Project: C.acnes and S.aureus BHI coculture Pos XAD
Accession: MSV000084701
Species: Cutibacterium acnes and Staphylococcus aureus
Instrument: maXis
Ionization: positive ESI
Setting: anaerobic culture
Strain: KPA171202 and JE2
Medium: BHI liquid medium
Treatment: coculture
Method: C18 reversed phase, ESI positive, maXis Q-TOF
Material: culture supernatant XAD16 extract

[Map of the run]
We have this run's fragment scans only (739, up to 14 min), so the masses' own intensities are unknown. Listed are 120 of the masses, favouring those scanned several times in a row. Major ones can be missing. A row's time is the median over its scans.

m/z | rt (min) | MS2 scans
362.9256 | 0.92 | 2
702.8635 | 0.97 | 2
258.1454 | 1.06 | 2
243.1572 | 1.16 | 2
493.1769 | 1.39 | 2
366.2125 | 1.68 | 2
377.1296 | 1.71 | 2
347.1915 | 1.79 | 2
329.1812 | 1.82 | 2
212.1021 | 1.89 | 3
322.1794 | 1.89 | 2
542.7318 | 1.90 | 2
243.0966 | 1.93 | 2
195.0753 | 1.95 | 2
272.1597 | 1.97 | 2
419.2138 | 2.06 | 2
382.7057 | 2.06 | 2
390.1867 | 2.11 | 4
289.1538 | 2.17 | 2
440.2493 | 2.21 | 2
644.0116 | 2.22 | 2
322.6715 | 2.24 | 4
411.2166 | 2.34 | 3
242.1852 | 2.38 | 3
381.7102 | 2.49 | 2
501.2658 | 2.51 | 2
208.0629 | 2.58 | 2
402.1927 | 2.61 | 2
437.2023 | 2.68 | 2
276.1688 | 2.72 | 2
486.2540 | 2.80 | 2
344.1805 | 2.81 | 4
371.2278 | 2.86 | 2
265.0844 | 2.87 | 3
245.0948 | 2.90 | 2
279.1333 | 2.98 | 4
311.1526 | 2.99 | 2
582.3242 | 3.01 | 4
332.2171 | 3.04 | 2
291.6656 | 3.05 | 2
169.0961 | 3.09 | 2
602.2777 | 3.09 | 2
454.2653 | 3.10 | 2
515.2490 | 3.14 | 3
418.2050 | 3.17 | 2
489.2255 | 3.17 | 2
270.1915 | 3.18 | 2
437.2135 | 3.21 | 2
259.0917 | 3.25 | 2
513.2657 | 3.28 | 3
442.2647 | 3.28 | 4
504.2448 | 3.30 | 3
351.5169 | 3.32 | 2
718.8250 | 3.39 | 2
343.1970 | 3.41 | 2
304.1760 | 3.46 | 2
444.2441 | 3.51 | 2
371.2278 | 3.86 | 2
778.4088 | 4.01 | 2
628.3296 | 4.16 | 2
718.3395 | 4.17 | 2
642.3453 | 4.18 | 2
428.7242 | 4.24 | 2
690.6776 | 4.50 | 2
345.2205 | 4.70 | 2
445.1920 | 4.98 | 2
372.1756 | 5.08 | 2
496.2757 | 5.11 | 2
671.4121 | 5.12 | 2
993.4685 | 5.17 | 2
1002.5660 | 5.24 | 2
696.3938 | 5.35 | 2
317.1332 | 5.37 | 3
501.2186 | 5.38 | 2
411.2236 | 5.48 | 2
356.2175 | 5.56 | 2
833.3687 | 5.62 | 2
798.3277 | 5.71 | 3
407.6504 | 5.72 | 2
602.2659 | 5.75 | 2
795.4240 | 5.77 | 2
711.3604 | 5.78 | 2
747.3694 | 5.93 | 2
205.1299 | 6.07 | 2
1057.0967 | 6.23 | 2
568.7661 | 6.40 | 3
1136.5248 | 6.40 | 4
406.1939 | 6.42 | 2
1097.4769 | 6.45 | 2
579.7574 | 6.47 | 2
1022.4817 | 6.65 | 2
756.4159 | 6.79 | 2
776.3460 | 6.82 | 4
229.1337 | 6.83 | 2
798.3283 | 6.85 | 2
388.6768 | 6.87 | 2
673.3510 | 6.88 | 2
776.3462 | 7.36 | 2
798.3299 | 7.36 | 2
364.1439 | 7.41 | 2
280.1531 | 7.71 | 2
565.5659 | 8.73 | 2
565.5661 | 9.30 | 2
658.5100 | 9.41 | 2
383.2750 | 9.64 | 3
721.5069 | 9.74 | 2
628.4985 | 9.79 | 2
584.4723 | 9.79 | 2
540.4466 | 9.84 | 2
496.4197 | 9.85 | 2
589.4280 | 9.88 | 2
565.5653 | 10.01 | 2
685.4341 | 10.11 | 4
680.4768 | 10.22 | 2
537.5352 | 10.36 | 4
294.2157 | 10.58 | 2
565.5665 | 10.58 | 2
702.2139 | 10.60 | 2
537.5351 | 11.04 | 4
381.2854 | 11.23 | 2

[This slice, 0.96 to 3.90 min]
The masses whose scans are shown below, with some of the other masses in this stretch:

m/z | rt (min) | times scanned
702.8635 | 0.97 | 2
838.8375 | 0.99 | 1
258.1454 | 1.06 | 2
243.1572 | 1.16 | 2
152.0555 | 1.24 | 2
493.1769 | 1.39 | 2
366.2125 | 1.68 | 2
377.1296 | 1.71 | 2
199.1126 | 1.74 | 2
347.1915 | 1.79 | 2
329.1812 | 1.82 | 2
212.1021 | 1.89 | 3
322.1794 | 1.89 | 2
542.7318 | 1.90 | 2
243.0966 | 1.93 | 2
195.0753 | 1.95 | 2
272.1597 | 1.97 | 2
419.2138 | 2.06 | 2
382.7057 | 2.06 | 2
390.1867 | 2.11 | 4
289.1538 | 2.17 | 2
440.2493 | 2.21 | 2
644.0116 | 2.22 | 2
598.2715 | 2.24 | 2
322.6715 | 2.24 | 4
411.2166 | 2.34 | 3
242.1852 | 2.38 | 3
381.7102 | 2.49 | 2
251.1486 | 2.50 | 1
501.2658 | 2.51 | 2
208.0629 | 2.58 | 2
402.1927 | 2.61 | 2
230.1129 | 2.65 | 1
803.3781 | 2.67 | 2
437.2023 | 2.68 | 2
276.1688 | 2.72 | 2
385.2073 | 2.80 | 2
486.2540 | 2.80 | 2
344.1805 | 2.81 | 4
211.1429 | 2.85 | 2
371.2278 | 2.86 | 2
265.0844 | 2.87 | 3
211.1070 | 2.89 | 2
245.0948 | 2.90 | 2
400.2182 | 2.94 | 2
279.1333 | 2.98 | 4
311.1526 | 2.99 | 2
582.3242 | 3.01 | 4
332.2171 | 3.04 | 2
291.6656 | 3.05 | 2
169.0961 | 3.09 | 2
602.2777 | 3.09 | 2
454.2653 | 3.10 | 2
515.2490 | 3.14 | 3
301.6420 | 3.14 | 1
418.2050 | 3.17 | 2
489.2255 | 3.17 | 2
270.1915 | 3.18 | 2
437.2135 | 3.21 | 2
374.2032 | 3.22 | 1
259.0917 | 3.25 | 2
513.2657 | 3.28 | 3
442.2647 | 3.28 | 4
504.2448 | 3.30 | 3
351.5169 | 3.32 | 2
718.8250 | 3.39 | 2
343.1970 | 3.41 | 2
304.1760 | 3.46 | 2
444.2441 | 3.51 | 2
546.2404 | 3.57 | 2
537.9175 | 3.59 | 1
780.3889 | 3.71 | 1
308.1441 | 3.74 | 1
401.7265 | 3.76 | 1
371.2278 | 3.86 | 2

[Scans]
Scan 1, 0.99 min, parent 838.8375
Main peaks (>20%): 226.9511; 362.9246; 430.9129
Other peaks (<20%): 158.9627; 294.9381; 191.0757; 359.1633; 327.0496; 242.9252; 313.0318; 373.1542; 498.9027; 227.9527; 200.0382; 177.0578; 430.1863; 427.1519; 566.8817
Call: Reads as salt cluster ion. (p = 0.89)

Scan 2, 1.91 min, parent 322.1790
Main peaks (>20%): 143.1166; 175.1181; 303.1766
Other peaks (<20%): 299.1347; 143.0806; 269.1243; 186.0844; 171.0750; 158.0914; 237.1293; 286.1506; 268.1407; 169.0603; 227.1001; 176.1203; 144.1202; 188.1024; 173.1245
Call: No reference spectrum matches. No confident formula. Low-mass fragments fit 158.0914 C6H12N3O2+, 143.0806 C6H11N2O2+.

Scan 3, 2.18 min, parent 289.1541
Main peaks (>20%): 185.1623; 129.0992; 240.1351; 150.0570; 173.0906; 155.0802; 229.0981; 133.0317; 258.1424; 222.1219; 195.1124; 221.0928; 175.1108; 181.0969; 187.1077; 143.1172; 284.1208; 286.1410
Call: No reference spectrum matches. No confident formula.

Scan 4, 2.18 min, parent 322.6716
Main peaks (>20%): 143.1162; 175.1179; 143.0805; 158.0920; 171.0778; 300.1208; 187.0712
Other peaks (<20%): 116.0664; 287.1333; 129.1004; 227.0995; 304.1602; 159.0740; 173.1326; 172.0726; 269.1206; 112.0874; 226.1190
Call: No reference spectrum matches. No confident formula.

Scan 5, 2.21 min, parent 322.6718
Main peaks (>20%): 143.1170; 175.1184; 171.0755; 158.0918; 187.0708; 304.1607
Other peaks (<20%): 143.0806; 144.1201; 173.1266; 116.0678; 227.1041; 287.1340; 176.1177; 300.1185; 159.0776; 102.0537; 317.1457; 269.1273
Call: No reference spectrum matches. No confident formula. Low-mass fragments fit 102.0537 C4H8NO2+.

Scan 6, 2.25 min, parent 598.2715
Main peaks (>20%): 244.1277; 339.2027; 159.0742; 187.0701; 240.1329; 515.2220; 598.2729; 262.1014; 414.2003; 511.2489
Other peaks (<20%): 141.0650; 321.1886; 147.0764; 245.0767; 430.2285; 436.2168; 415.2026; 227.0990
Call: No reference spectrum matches. No confident formula. Precursor loses C6H10O5 to 436.2168. Low-mass fragments fit 141.0650 C6H9N2O2+.

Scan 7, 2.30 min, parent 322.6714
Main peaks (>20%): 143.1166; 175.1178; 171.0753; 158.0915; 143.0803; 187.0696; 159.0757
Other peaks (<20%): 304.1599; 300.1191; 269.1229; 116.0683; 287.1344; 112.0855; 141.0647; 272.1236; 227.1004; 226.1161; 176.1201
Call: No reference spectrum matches. No confident formula.

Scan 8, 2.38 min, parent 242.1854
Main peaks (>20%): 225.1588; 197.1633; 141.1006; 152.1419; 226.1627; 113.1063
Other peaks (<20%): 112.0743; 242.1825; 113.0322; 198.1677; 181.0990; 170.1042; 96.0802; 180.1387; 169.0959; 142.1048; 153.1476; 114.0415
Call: C12H24N3O2+; most likely C12H23N3O2 as [M+H]+. No structure assigned. (p = 0.85).
Peak assignments:
96.0802 = C6H10N+
113.1063 = C6H13N2+
152.1419 = C10H18N+ (loss of C2H6N2O2)
169.0959 = C8H13N2O2+ (loss of C4H11N)
180.1387 = C11H18NO+ (loss of CH6N2O)
197.1633 = C11H21N2O+ (loss of CH3NO)
225.1588 = C12H21N2O2+ (loss of NH3)
Structure candidates for C12H23N3O2 [M+H]+, most likely first:
0.25 3-(4-aminobutyl)-6-(2-methylpropyl)piperazine-2,5-dione, CC(C)CC1NC(=O)C(CCCCN)NC1=O
0.06 3-(4-aminobutyl)-6-[(2S)-butan-2-yl]piperazine-2,5-dione, CCC(C)C1NC(=O)C(CCCCN)NC1=O (in silico)
0.69 other

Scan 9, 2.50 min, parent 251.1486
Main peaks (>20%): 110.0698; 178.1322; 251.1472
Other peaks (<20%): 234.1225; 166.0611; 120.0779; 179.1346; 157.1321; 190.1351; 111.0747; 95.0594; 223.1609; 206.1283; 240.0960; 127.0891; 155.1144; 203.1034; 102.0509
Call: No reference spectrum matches. No confident formula. Precursor loses NH3 to 234.1225. Low-mass fragments fit 95.0594 C5H7N2+.

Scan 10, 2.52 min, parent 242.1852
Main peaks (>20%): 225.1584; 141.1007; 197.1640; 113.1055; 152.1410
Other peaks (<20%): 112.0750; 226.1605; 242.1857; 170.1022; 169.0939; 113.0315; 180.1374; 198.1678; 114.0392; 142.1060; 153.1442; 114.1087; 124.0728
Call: Ion formula probably C12H24N3O2+. A better scan would help confirm this. (p = 0.86).
Peak assignments:
112.0750 = C6H10NO+
180.1374 = C11H18NO+ (loss of CH6N2O)
197.1640 = C11H21N2O+ (loss of CH3NO)
225.1584 = C12H21N2O2+ (loss of NH3)
242.1857 = C12H24N3O2+ precursor
Structure candidates for C12H23N3O2 [M+H]+, most likely first:
0.33 3-(4-aminobutyl)-6-(2-methylpropyl)piperazine-2,5-dione, CC(C)CC1NC(=O)C(CCCCN)NC1=O
0.08 3-(4-aminobutyl)-6-[(2S)-butan-2-yl]piperazine-2,5-dione, CCC(C)C1NC(=O)C(CCCCN)NC1=O (in silico)
0.59 other

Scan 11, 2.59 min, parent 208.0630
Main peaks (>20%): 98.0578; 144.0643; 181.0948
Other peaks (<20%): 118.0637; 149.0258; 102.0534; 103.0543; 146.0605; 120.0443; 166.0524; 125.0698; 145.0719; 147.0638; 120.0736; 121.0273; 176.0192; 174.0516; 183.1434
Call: C7H14NO4S+; most likely C7H13NO4S as [M+H]+. No structure assigned.

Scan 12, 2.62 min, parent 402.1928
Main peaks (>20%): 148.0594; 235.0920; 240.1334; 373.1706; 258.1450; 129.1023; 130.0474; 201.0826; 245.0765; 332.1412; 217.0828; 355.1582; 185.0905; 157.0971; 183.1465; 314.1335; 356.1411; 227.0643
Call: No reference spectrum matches. No confident formula. Low-mass fragments fit 129.1023 C6H13N2O+.

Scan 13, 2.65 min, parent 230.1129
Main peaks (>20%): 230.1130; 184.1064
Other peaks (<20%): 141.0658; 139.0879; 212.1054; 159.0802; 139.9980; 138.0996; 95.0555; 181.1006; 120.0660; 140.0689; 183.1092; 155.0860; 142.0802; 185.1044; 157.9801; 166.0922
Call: Ion formula probably C9H16N3O4+. This spectrum alone may not be enough to confirm it. (p = 0.84).
Peak assignments:
120.0660 = C4H10NO3+
141.0658 = C6H9N2O2+ (loss of C3H7NO2)
184.1064 = C8H14N3O2+ (loss of CH2O2)
230.1130 = C9H16N3O4+ precursor

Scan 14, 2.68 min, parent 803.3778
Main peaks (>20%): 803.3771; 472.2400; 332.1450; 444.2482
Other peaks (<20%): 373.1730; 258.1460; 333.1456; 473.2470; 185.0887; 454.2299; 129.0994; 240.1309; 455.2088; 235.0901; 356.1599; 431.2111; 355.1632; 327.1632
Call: Ion formula probably C33H55N8O15+. (p = 0.56).
Peak assignments:
258.1460 = C12H16N7+
444.2482 = C24H34N3O5+
803.3771 = C33H55N8O15+ precursor
Structure candidates for C33H54N8O15 [M+H]+, most likely first:
0.12 CC(C)C(NC(=O)C(CC(=O)O)NC(=O)C(CCC(=O)O)NC(=O)C(N)CCCCN)C(=O)N1CCCC1C(=O)NC(CO)C(=O)NC(CCC(=O)O)C(=O)O (in silico)
0.88 other

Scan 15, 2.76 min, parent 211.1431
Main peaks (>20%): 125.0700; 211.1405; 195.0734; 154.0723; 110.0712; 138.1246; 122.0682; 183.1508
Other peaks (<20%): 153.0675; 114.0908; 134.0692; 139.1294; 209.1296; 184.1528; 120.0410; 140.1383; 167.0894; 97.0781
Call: Tentatively Cyclo(proline-leucine), CC(C)CC1NC(=O)C2CCCN2C1=O or a related isomer (C11H18N2O2, [M+H]+). (p = 0.67). Likely class: Carboxylic acids and derivatives. A better scan would help confirm this.
Peak assignments:
114.0908 = C6H12NO+ (loss of C5H7NO)
125.0700 = C6H9N2O+ (loss of C5H10O)
154.0723 = C7H10N2O2+•

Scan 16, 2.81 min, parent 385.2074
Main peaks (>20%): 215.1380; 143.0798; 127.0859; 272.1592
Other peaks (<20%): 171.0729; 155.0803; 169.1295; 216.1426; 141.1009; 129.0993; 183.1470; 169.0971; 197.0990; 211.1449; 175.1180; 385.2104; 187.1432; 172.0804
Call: Ion formula probably C17H29N4O6+. (p = 0.56).
Peak assignments:
127.0859 = C6H11N2O+
141.1009 = C7H13N2O+
155.0803 = C7H11N2O2+
169.0971 = C8H13N2O2+
175.1180 = C6H15N4O2+
215.1380 = C10H19N2O3+
272.1592 = C12H22N3O4+
385.2104 = C17H29N4O6+ precursor

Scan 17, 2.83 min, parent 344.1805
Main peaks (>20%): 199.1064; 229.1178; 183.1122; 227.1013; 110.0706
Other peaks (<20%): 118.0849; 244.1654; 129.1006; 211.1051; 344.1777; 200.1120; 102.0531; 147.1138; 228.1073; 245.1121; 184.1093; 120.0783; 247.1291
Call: Tentatively Pro-Glu-Val, CC(C)C(NC(=O)C(CCC(=O)O)NC(=O)C1CCCN1)C(=O)O or a related isomer (C15H25N3O6, [M+H]+). (p = 0.60). Likely class: Carboxylic acids and derivatives.
Peak assignments:
110.0706 = C5H8N3+
118.0849 = C5H12NO2+
183.1122 = C9H15N2O2+
199.1064 = C9H15N2O3+
227.1013 = C10H15N2O4+
229.1178 = C10H17N2O4+
244.1654 = C11H22N3O3+
245.1121 = C10H17N2O5+ (loss of C5H9NO)
247.1291 = C10H19N2O5+ (loss of C5H7NO)
344.1777 = C15H26N3O6+ precursor

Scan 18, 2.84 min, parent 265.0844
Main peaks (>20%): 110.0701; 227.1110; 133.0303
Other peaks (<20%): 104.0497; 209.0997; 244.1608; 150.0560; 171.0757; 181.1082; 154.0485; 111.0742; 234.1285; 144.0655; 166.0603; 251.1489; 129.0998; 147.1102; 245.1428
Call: Ion formula C9H17N2O5S+; adduct and structure open. A better scan would help confirm this. Much of the strong signal is not assigned to this ion.

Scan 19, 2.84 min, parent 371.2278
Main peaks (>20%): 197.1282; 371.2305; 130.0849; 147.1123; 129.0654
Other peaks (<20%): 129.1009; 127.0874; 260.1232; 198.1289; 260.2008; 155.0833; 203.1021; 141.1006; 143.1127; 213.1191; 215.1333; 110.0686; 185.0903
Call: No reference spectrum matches. No confident formula. Low-mass fragments fit 147.1123 C6H15N2O2+, 129.0654 C5H9N2O2+.

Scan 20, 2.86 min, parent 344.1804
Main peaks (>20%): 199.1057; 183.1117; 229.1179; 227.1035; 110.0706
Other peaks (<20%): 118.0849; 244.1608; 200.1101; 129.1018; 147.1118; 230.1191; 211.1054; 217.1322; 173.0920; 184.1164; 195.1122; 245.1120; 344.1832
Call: C15H26N3O6+; most likely C15H25N3O6 as [M+H]+. No structure assigned. (p = 0.92). Likely class: Carboxylic acids and derivatives.
Peak assignments:
110.0706 = C5H8N3+
118.0849 = C5H12NO2+
129.1018 = C6H13N2O+
147.1118 = C6H15N2O2+
173.0920 = C7H13N2O3+
183.1117 = C9H15N2O2+
195.1122 = C10H15N2O2+
217.1322 = C13H17N2O+
227.1035 = C13H13N3O+•
229.1179 = C10H17N2O4+
245.1120 = C10H17N2O5+ (loss of C5H9NO)
344.1832 = C15H26N3O6+ precursor

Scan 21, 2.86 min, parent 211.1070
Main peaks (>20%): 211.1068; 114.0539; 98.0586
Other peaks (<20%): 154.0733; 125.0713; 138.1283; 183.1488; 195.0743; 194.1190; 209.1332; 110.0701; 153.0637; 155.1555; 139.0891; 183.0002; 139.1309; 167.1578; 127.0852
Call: Ion formula probably C10H15N2O3+. A better scan would help confirm this.

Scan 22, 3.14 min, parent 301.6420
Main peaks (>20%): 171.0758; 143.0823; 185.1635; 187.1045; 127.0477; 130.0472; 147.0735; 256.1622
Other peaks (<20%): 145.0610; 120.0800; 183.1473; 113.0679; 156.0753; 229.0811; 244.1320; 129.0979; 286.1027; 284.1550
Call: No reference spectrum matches. No confident formula.

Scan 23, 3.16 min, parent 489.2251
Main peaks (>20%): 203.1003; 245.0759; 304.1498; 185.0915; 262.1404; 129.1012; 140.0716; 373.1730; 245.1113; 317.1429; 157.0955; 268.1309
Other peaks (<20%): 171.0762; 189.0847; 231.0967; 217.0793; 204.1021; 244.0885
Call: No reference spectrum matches. No confident formula.

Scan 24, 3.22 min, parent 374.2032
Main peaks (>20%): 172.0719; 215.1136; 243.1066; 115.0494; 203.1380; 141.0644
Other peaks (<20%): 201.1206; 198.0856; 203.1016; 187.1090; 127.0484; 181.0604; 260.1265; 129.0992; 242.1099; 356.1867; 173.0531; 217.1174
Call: Ion formula probably C15H28N5O6+. (p = 0.57).
Peak assignments:
115.0494 = C4H7N2O2+
172.0719 = C6H10N3O3+
181.0604 = C8H9N2O3+
187.1090 = C11H13N3+•
198.0856 = C8H12N3O3+
203.1016 = C8H15N2O4+
203.1380 = C9H19N2O3+
215.1136 = C8H15N4O3+
242.1099 = C5H16N5O6+
243.1066 = C9H15N4O4+
260.1265 = C13H16N4O2+•
Structure candidates for C15H27N5O6 [M+H]+, most likely first:
0.11 CC(C)CC(NC(=O)C(C)NC(=O)CNC(=O)CNC(=O)CN)C(=O)O (in silico)
0.89 other

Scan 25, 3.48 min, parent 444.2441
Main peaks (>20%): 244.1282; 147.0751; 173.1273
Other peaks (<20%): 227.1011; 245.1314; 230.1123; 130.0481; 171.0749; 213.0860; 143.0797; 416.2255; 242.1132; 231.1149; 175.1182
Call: C19H34N5O7+; most likely C19H33N5O7 as [M+H]+. No structure assigned. (p = 0.98).
Peak assignments:
147.0751 = C5H11N2O3+
171.0749 = C7H11N2O3+
173.1273 = C8H17N2O2+
227.1011 = C10H15N2O4+
230.1123 = C9H16N3O4+
244.1282 = C10H18N3O4+
Structure candidates for C19H33N5O7 [M+H]+, most likely first:
0.13 CCC(C)C(NC(=O)C(N)CO)C(=O)N1CCCC1C(=O)NC(CCC(N)=O)C(=O)O (in silico)
0.06 CC(C)CC(NC(=O)C(N)CO)C(=O)N1CCCC1C(=O)NC(CCC(N)=O)C(=O)O (in silico)
0.81 other

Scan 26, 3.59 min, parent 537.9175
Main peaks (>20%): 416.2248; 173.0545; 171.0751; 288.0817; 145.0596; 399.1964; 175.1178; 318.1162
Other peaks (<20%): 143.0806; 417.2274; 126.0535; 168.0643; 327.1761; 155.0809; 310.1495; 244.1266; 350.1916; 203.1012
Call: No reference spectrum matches. No confident formula. Low-mass fragments fit 173.0545 C6H9N2O4+, 145.0596 C5H9N2O3+, 143.0806 C6H11N2O2+.

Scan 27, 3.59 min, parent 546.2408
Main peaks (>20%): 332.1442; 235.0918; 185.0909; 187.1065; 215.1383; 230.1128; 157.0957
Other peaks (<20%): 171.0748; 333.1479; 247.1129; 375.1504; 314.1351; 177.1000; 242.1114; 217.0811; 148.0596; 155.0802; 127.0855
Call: C22H36N5O11+; most likely C22H35N5O11 as [M+H]+. No structure assigned. (p = 0.93). Likely class: Polypeptides.
Peak assignments:
127.0855 = C6H11N2O+
148.0596 = C5H10NO4+
155.0802 = C7H11N2O2+
157.0957 = C7H13N2O2+
185.0909 = C8H13N2O3+
187.1065 = C8H15N2O3+
215.1383 = C10H19N2O3+
217.0811 = C8H13N2O5+
230.1128 = C9H16N3O4+
235.0918 = C8H15N2O6+
242.1114 = C10H16N3O4+
332.1442 = C13H22N3O7+
375.1504 = C14H23N4O8+
Structure candidates for C22H35N5O11 [M+H]+, most likely first:
0.22 CC(C)C(NC(=O)C(N)CC(=O)O)C(=O)N1CCCC1C(=O)NC(CO)C(=O)NC(CCC(=O)O)C(=O)O (in silico)
0.78 other

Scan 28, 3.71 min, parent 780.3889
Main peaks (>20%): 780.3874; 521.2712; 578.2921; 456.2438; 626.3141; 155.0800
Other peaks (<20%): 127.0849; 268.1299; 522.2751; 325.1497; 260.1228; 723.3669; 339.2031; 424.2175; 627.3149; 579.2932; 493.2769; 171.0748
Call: C34H54N9O12+; most likely C34H53N9O12 as [M+H]+. No structure assigned. (p = 0.78).
Peak assignments:
260.1228 = C10H18N3O5+
723.3669 = C32H51N8O11+ (loss of C2H3NO)
780.3874 = C34H54N9O12+ precursor
Structure candidates for C34H53N9O12 [M+H]+, most likely first:
0.19 CC(C)C(NC(=O)C1CCCN1C(=O)CNC(=O)C1CC(O)CN1C(=O)C1CCCN1C(=O)CN)C(=O)NCC(=O)N1CCCC1C(=O)NC(CO)C(=O)O (in silico)
0.81 other

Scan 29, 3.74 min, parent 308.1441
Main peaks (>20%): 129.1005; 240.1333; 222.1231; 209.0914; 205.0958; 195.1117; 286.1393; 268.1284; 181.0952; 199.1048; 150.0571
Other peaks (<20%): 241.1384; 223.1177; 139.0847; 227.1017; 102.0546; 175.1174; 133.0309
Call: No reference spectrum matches. No confident formula. Low-mass fragments fit 102.0546 C4H8NO2+.

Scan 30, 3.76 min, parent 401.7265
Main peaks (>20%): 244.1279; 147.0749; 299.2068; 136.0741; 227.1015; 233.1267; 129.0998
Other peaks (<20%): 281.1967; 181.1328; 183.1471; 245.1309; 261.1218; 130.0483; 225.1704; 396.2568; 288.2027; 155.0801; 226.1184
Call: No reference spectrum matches. No confident formula. Low-mass fragments fit 147.0749 C5H11N2O3+.

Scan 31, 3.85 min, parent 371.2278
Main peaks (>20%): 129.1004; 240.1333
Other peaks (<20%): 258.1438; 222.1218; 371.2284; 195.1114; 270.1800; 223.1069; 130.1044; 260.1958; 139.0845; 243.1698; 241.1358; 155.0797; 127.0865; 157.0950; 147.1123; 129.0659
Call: Ion formula C17H31N4O5+; adduct and structure open.

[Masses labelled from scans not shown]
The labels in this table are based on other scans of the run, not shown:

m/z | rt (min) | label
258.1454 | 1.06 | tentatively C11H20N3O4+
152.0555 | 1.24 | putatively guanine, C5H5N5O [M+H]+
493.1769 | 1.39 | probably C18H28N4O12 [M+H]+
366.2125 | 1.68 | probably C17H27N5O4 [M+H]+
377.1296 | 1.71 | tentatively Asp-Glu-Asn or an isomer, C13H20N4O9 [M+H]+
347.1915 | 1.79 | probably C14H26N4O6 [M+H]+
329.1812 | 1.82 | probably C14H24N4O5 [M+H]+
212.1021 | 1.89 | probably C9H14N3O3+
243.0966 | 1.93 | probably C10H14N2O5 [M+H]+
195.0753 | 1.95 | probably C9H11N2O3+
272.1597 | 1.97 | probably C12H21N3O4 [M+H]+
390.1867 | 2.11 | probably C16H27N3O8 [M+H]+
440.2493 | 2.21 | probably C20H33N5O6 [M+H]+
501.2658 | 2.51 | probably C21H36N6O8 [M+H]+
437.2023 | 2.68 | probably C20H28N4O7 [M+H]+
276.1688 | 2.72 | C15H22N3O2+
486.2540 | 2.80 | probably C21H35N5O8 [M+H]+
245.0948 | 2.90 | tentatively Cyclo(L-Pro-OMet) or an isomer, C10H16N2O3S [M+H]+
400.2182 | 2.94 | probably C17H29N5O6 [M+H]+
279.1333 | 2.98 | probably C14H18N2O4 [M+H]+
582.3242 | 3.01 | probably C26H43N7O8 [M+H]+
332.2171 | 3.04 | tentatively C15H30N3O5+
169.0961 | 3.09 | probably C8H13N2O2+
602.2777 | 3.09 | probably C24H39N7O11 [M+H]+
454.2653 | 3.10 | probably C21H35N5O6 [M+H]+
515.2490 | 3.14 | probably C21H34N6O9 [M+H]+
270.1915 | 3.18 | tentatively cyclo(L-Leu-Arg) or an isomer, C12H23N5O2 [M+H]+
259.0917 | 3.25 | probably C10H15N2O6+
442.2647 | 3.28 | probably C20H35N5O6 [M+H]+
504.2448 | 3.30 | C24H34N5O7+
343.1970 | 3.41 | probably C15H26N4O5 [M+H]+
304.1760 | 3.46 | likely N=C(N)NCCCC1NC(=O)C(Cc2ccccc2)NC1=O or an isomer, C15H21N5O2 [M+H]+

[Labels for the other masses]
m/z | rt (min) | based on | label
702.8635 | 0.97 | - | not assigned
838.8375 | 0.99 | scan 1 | probably a salt cluster ion
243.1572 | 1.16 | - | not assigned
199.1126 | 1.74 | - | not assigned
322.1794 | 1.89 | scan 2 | not assigned
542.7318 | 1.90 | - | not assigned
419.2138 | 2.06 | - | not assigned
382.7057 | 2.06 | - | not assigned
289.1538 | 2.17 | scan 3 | not assigned
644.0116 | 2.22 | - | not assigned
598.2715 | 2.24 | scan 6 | not assigned
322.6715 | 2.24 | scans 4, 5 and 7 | not assigned
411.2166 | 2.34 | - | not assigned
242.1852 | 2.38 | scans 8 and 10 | probably C12H23N3O2 [M+H]+
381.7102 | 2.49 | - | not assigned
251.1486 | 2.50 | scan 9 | not assigned
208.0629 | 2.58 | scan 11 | probably C7H13NO4S [M+H]+
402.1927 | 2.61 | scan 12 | not assigned
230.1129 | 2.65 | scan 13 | tentatively C9H16N3O4+
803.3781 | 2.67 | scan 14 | tentatively C33H55N8O15+
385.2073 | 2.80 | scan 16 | tentatively C17H29N4O6+
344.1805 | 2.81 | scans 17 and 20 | tentatively Pro-Glu-Val or an isomer, C15H25N3O6 [M+H]+
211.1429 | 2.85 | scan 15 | tentatively Cyclo(proline-leucine) or an isomer, C11H18N2O2 [M+H]+
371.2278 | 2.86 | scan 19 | not assigned
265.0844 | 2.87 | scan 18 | probably C9H17N2O5S+ (the spectrum may be mixed)
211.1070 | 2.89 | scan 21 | tentatively C10H15N2O3+
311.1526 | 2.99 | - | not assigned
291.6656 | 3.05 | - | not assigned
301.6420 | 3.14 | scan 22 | not assigned
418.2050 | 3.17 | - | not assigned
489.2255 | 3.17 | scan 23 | not assigned
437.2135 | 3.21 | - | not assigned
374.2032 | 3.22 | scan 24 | tentatively C15H28N5O6+
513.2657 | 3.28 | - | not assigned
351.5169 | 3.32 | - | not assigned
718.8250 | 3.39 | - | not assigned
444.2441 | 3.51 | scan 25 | probably C19H33N5O7 [M+H]+
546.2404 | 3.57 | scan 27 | probably C22H35N5O11 [M+H]+
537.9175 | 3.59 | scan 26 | not assigned
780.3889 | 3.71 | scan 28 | probably C34H53N9O12 [M+H]+
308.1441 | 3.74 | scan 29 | not assigned
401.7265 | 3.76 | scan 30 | not assigned
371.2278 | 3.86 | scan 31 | probably C17H31N4O5+